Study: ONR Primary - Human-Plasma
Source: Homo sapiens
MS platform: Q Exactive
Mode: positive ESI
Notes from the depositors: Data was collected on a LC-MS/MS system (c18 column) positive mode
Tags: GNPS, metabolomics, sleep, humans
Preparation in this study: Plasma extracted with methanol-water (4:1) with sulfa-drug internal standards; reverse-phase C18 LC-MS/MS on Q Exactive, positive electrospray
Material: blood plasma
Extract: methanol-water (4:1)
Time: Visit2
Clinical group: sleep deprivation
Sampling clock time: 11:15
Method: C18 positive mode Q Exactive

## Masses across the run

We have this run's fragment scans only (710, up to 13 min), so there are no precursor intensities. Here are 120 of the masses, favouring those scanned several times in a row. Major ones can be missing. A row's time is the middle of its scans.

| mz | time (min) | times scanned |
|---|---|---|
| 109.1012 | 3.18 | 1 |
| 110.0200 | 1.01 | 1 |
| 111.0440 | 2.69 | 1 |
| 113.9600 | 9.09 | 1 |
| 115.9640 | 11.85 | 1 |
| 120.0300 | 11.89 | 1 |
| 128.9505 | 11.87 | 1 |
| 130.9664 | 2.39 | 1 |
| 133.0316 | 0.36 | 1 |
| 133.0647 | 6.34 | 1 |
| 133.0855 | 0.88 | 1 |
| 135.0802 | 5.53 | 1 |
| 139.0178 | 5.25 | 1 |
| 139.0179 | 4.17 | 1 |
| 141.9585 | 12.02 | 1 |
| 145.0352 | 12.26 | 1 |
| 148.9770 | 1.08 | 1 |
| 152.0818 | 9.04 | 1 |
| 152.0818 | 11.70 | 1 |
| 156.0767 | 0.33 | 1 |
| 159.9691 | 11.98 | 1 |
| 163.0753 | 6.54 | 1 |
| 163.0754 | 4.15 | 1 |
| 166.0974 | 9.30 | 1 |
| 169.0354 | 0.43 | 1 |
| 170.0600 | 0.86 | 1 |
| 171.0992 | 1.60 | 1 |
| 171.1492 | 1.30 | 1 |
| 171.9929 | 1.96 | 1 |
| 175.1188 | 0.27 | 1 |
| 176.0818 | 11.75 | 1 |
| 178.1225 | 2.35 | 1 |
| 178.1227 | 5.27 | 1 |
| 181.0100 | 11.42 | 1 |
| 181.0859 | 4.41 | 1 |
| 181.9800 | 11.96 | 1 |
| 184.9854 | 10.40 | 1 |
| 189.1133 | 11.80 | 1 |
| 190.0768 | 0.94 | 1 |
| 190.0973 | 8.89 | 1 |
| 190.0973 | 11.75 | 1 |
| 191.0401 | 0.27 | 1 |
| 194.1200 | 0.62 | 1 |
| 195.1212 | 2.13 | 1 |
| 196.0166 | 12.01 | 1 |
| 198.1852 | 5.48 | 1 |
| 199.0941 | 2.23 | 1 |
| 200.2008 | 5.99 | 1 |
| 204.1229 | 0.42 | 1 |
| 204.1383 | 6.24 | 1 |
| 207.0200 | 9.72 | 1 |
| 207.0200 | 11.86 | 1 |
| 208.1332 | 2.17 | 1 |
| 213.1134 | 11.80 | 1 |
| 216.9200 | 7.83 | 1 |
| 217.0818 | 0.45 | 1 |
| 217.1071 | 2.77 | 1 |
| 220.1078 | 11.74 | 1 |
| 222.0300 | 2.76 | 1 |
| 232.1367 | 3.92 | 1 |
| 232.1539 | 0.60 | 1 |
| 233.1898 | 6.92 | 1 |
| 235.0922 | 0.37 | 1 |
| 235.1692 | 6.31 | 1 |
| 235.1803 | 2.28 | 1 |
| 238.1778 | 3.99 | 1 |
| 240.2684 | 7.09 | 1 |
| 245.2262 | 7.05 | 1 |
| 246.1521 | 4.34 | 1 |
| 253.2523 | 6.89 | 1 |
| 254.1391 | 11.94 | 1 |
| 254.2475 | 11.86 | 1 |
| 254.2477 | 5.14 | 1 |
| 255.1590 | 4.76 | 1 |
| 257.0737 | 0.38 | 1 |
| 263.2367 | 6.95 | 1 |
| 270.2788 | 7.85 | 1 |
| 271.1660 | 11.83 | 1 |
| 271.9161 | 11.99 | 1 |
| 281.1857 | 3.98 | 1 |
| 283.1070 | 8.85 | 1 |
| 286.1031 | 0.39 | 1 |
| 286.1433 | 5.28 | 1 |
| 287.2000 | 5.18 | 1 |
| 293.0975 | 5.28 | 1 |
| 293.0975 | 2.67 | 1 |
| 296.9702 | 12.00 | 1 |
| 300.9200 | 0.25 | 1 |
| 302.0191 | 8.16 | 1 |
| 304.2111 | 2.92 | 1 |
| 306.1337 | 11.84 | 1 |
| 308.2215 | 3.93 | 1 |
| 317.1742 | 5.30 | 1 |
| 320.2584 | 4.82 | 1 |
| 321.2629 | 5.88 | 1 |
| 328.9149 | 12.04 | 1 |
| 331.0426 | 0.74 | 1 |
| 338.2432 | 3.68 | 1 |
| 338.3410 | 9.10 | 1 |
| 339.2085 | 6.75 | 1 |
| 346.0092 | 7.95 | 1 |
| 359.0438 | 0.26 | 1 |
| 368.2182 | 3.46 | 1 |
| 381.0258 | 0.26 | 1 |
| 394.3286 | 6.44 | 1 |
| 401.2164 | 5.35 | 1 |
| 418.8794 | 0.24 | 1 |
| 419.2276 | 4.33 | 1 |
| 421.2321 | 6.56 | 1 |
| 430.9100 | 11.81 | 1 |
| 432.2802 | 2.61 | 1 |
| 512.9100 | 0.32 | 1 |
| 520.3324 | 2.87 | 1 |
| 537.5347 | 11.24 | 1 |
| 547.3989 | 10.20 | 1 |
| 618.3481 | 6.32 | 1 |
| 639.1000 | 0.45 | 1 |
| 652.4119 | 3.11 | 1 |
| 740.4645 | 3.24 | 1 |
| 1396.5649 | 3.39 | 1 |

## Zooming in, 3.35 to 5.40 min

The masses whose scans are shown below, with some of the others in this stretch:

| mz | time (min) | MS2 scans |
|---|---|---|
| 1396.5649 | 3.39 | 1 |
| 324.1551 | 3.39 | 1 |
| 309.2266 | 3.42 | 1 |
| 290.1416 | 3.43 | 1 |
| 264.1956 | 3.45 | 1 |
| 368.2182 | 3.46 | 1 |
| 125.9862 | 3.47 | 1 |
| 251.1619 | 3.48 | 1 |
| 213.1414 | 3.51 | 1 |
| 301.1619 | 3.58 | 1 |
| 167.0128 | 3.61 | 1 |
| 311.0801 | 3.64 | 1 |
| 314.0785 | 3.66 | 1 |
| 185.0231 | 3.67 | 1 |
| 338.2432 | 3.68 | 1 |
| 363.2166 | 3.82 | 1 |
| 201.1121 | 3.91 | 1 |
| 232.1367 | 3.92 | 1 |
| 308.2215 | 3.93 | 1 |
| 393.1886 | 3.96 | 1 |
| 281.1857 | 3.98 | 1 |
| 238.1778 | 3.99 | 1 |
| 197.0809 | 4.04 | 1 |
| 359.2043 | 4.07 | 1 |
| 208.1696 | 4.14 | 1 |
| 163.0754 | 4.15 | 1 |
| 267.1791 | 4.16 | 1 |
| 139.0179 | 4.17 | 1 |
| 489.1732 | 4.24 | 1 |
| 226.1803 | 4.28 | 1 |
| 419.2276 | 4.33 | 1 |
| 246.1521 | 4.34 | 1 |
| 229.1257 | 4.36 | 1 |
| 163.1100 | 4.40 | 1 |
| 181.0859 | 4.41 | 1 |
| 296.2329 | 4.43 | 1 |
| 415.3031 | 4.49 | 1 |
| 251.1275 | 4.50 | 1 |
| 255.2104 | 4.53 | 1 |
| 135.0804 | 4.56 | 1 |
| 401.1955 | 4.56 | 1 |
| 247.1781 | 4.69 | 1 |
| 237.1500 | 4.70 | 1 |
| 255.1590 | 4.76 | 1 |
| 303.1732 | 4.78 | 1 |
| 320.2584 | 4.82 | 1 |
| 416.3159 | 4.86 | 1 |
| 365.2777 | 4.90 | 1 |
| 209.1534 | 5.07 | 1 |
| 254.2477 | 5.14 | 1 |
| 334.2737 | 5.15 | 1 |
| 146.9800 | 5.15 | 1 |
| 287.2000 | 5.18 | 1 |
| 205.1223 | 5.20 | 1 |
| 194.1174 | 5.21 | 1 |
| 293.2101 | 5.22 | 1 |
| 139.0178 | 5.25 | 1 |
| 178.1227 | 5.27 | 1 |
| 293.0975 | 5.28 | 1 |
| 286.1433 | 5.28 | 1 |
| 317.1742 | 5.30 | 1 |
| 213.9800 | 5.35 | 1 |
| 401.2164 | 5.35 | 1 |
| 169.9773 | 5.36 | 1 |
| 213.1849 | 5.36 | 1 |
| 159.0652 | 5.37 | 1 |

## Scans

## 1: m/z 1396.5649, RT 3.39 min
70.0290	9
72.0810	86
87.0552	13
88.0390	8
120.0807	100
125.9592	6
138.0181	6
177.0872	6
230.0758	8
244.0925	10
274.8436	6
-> Fragments with one fitting formula: 120.0807 C8H10N+, 88.0390 C3H6NO2+, 87.0552 C3H7N2O+, 72.0810 C4H10N+, 70.0290 C3H4NO+. Possible markers: 120.0807 (phenylalanine immonium). Formula: undetermined. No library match.

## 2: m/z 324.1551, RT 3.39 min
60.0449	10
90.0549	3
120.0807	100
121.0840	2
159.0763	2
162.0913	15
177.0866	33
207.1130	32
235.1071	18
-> [M+H]+ of C15H21N3O5; probably Phe-Ser-Ala, CC(NC(=O)C(CO)NC(=O)C(N)Cc1ccccc1)C(=O)O or a near isomer. Confidence 0.72.
Annotated peaks: 60.0449 C2H6NO+; 120.0807 C8H10N+; 162.0913 C10H12NO+; 177.0866 C6H13N2O4+; 207.1130 C11H15N2O2+; 235.1071 C12H15N2O3+

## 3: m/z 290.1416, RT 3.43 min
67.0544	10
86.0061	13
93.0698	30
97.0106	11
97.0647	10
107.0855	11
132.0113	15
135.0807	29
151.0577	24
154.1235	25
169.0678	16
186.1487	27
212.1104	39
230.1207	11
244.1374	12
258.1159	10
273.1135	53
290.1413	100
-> Likely formula C13H23NO4S ([M+H]+, ion C13H24NO4S+). Confidence 0.94.
Ranked candidates for C13H23NO4S [M+H]+: COC(=O)CCCCCCCC1NC(C(=O)O)CS1 (in silico): 0.19; something else: 0.81
Annotated peaks: 67.0544 C5H7+; 86.0061 C3H4NS+; 93.0698 C7H9+; 97.0106 C5H5S+; 97.0647 C6H9O+; 107.0855 C8H11+; 132.0113 C4H6NO2S+; 135.0807 C9H11O+; 151.0577 C9H11S+; 169.0678 C9H13OS+; 186.1487 C10H20NO2+; 212.1104 C11H18NOS+; 230.1207 C11H20NO2S+; 244.1374 C12H22NO2S+; 258.1159 C12H20NO3S+; 290.1413 C13H24NO4S+ precursor

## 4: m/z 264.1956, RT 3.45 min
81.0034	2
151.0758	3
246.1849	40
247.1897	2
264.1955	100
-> Likely formula C16H25NO2 ([M+H]+, ion C16H26NO2+). Confidence 0.83.
Ranked candidates for C16H25NO2 [M+H]+: Fawcettimine, CC1CC2CC(=O)C3CCCN4CCCC23C4(O)C1: 0.33; Lycodoline, CC1CC2CC(=O)C3CCCN4CCCC2(O)C34C1: 0.13; CC1CC2CC3OC24C(O)CCN2CCCC3C24C1: 0.06; something else: 0.48
Annotated peaks: 151.0758 C9H11O2+; 246.1849 C16H24NO+; 264.1955 C16H26NO2+ precursor

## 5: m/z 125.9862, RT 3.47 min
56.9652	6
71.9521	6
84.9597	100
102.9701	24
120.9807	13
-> Probably not a sample metabolite as such: calcium adduct ion, CaC3H4NO2+. Confidence 0.65.

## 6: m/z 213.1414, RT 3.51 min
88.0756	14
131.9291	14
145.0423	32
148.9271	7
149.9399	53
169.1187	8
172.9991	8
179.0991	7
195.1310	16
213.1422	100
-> Precursor loses H2O to 195.1310. Formula: undetermined. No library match.

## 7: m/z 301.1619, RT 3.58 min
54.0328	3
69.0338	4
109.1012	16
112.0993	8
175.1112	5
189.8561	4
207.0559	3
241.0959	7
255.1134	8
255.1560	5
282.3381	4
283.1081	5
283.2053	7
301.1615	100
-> Precursor loses CH2O2 to 255.1560. Fragments with one fitting formula: 109.1012 C8H13+, 69.0338 C4H5O+. Formula: undetermined. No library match.

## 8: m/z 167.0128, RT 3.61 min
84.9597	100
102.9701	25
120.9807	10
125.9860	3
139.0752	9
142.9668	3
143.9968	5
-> Reads as inorganic or metal-containing ion. Confidence 0.80.

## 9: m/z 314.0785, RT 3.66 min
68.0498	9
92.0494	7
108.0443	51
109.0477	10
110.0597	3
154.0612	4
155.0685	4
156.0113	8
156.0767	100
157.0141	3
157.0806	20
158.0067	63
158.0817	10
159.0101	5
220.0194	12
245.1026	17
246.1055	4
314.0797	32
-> Fragments with one fitting formula: 158.0817 C7H12NO3+, 108.0443 C6H6NO+, 92.0494 C6H6N+, 68.0498 C4H6N+. Formula: undetermined. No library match.

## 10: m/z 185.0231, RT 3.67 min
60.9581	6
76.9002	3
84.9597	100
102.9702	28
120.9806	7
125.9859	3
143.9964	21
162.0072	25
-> Probably not a sample metabolite as such: calcium adduct ion, CaC5H9N2O3+. Confidence 0.93.

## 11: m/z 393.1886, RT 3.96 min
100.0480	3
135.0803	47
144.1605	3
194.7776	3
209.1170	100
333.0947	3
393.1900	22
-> Fragments with one fitting formula: 135.0803 C9H11O+. Formula candidates: C19H30NaO7+ 0.14. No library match.

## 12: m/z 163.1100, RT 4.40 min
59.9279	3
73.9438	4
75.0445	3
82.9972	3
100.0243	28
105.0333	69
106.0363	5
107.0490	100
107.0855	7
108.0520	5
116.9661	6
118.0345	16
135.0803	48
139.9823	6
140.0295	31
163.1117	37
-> Likely formula C11H14O ([M+H]+, ion C11H15O+). Confidence 0.85.
Annotated peaks: 105.0333 C7H5O+; 107.0490 C7H7O+; 107.0855 C8H11+; 135.0803 C9H11O+; 163.1117 C11H15O+ precursor

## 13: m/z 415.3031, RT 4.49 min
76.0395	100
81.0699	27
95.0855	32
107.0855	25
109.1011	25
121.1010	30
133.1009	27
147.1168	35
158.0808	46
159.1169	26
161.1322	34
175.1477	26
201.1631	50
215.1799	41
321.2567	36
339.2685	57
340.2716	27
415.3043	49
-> Fragments with one fitting formula: 161.1322 C12H17+, 159.1169 C12H15+, 158.0808 C7H12NO3+, 147.1168 C11H15+, 133.1009 C10H13+, 121.1010 C9H13+, 109.1011 C8H13+, 107.0855 C8H11+, 95.0855 C7H11+, 81.0699 C6H9+, 76.0395 C2H6NO2+. Formula: undetermined. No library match.

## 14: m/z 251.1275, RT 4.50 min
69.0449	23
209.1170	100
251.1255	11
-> Likely formula C14H18O4 ([M+H]+, ion C14H19O4+). This scan alone may not settle the call. Confidence 0.77.
Ranked candidates: CCCCCc1oc(CCC(=O)O)c(C(=O)O)c1C as [M+H-H2O]+: 0.15; (5-methoxy-2,2-dimethyl-3,4-dihydrochromen-7-yl) acetate, COc1cc(OC(C)=O)cc2c1CCC(C)(C)O2 as [M+H]+: 0.05; (7-methoxy-2,2-dimethyl-3,4-dihydrochromen-6-yl) acetate, COc1cc2c(cc1OC(C)=O)CCC(C)(C)O2 as [M+H]+: 0.04; Trichorin B, COc1ccc(C=C(C)C)c(OC(C)=O)c1OC as [M+H]+: 0.03; something else: 0.73
Annotated peaks: 209.1170 C12H17O3+; 251.1255 C14H19O4+ precursor

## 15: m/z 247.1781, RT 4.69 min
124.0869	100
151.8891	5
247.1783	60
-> Ion formula probably C13H24N2NaO+. This ion alone may not settle the call.

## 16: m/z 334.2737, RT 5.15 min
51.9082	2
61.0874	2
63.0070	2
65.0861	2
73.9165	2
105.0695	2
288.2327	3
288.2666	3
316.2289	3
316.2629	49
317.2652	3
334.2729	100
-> Ion formula C21H36NO2+; adduct and structure open. This scan alone may not settle the call. Confidence 0.97.
Ranked candidates for C21H35NO2 [M+H]+: Preubetain H, CC(O)CCCCCCCC1CC(O)C(Cc2ccccc2)N1C: 0.06; CC(O)C1CCC2C3CCC4N(C)C(=O)CCC4(C)C3CCC12C: 0.04; Preubetain I, CCC(O)CCCCCCC1CC(O)C(Cc2ccccc2)N1C: 0.03; something else: 0.87
Annotated peaks: 105.0695 C8H9+; 288.2327 C19H30NO+; 316.2629 C21H34NO+; 334.2729 C21H36NO2+ precursor

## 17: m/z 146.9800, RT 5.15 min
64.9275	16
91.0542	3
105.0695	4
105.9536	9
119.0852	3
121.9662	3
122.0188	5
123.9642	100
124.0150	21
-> Reads as inorganic or metal-containing ion. This scan alone may not settle the call. Confidence 0.78.

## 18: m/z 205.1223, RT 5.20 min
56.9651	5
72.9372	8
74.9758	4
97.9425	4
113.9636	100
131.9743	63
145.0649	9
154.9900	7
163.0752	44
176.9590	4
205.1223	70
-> Reads as inorganic or metal-containing ion. This scan alone may not settle the call. Confidence 0.78.

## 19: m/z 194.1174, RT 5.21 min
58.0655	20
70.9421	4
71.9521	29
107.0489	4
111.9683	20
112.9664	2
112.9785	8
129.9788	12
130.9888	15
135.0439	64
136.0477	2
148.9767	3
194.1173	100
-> Likely formula C11H16NO2 ([M]+, ion C11H16NO2+). Confidence 0.81.
Ranked candidates for C11H16NO2 [M]+: (4-carboxyphenyl)methyl-trimethylazanium, C[N+](C)(C)Cc1ccc(C(=O)O)cc1: 0.48; (3-carboxyphenyl)methyl-trimethylazanium, C[N+](C)(C)Cc1cccc(C(=O)O)c1: 0.03; something else: 0.49
Annotated peaks: 58.0655 C3H8N+; 107.0489 C7H7O+; 135.0439 C8H7O2+; 194.1173 C11H16NO2+ precursor

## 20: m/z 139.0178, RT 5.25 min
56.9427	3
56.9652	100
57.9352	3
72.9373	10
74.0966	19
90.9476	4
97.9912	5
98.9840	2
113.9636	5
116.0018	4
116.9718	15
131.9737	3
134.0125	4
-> Reads as inorganic or metal-containing ion. Confidence 0.80.

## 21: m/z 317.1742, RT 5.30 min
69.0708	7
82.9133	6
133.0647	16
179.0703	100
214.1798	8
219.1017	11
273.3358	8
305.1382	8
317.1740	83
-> Ion formula probably C19H25O4+. Confidence 0.85.
Ranked candidates for C19H24O4 [M+H]+: 7-(2,3-diacetylphenoxy)-2,6-dimethylhept-1-en-3-one, C=C(C)C(=O)CCC(C)COc1cccc(C(C)=O)c1C(C)=O: 0.16; CCCc1cc2c(c(O)c1C(=O)O)C1C=CCCC1C(C)(C)O2: 0.06; COc1cc2c(c3c1CC(C)C(C)(CCC(C)=O)C3)COC2=O: 0.04; something else: 0.74
Annotated peaks: 69.0708 C5H9+; 133.0647 C9H9O+; 179.0703 C10H11O3+; 219.1017 C13H15O3+; 317.1740 C19H25O4+ precursor

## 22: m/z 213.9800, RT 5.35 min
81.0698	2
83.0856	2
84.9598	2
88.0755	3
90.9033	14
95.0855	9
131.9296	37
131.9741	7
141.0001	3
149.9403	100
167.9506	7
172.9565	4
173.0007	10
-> Reads as inorganic or metal-containing ion. Confidence 0.80.

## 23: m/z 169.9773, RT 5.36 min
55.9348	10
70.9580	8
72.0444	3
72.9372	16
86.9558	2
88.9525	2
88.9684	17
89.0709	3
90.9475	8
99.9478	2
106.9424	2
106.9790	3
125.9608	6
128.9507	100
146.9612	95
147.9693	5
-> Reads as inorganic or metal-containing ion. Confidence 0.80.

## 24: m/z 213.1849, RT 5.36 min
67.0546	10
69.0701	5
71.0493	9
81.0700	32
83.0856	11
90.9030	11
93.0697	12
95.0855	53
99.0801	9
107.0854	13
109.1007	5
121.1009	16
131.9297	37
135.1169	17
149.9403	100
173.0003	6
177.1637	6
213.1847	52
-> Likely formula C13H24O2 ([M+H]+, ion C13H25O2+).

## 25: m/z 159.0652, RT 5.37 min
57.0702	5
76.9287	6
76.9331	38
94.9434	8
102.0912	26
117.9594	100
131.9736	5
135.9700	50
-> Reads as inorganic or metal-containing ion. Confidence 0.80.

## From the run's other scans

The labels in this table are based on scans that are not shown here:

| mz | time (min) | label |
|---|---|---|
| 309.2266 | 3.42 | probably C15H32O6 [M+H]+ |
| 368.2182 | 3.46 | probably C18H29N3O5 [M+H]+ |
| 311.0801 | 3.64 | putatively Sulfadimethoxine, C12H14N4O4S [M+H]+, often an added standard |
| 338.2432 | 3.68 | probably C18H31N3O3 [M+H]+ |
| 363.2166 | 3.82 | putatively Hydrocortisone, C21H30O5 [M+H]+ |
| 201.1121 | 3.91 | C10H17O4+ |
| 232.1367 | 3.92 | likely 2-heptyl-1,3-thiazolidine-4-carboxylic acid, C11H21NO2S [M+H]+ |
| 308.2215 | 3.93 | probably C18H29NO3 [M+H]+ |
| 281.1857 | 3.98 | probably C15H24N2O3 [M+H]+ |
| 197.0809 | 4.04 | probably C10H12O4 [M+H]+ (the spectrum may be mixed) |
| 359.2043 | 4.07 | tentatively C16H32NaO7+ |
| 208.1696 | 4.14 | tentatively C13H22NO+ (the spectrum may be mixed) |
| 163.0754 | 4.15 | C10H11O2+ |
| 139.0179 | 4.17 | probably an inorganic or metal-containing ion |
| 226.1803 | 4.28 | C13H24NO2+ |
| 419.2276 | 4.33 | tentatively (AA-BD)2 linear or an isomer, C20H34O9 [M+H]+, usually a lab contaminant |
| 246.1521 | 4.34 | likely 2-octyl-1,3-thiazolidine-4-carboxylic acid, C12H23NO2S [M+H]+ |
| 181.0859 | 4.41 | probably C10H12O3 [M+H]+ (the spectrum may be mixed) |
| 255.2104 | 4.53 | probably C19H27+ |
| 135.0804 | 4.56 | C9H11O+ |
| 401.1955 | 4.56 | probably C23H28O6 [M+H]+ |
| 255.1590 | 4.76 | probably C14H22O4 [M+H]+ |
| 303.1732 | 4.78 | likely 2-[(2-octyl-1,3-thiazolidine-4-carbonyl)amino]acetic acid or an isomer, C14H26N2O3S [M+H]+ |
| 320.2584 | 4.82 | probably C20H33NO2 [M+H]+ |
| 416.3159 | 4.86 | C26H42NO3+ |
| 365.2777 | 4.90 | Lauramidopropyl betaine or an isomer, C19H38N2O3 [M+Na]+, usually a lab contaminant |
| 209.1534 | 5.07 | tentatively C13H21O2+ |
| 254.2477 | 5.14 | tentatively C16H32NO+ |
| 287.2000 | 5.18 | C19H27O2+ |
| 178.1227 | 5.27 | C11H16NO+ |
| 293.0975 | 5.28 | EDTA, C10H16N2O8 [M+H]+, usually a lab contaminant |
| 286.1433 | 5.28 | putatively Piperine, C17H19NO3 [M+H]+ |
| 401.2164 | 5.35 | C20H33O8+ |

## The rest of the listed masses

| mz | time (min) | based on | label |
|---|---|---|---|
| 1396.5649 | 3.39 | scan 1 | unknown |
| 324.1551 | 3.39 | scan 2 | likely Phe-Ser-Ala or an isomer, C15H21N3O5 [M+H]+ |
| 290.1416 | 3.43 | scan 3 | probably C13H23NO4S [M+H]+ |
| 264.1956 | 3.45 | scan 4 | probably C16H25NO2 [M+H]+ |
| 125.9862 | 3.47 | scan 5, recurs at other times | probably a calcium adduct ion (perhaps background, or a peak's tail) |
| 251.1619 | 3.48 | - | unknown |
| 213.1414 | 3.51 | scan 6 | unknown |
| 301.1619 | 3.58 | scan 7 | unknown |
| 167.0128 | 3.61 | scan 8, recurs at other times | probably an inorganic or metal-containing ion (perhaps background, or a peak's tail) |
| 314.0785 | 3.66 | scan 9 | unknown |
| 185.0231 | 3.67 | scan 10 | probably a calcium adduct ion |
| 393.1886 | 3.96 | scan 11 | unknown |
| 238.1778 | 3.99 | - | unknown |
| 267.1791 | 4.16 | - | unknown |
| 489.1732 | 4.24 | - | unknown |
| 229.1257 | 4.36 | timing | probably [M+H-NH3]+ of the molecule that gives 246.1521 (likely 2-octyl-1,3-thiazolidine-4-carboxylic acid) |
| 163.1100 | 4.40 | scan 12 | probably C11H14O [M+H]+ |
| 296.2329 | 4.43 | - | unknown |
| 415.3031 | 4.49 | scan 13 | unknown |
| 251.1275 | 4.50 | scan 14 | probably C14H18O4 [M+H]+ |
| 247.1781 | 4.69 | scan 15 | tentatively C13H24N2NaO+ |
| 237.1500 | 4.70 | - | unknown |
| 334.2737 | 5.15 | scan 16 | probably C21H36NO2+ |
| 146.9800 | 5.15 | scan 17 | probably an inorganic or metal-containing ion |
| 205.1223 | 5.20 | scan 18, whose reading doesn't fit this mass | unknown |
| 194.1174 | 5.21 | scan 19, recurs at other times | probably C11H16NO2 [M]+ (perhaps background, or a peak's tail) |
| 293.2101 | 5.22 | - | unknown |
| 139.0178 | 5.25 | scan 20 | probably an inorganic or metal-containing ion |
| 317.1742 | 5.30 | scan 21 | tentatively C19H25O4+ |
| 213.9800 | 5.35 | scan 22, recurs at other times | probably an inorganic or metal-containing ion (perhaps background, or a peak's tail) |
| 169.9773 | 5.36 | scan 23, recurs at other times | probably an inorganic or metal-containing ion (perhaps background, or a peak's tail) |
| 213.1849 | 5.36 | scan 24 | probably C13H24O2 [M+H]+ |
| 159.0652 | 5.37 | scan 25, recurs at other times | probably an inorganic or metal-containing ion (perhaps background, or a peak's tail) |

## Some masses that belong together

- At 4.34 min, 2 masses probably come from one molecule, likely 2-octyl-1,3-thiazolidine-4-carboxylic acid (C12H23NO2S): 246.1521 [M+H]+ and 229.1257 [M+H-NH3]+.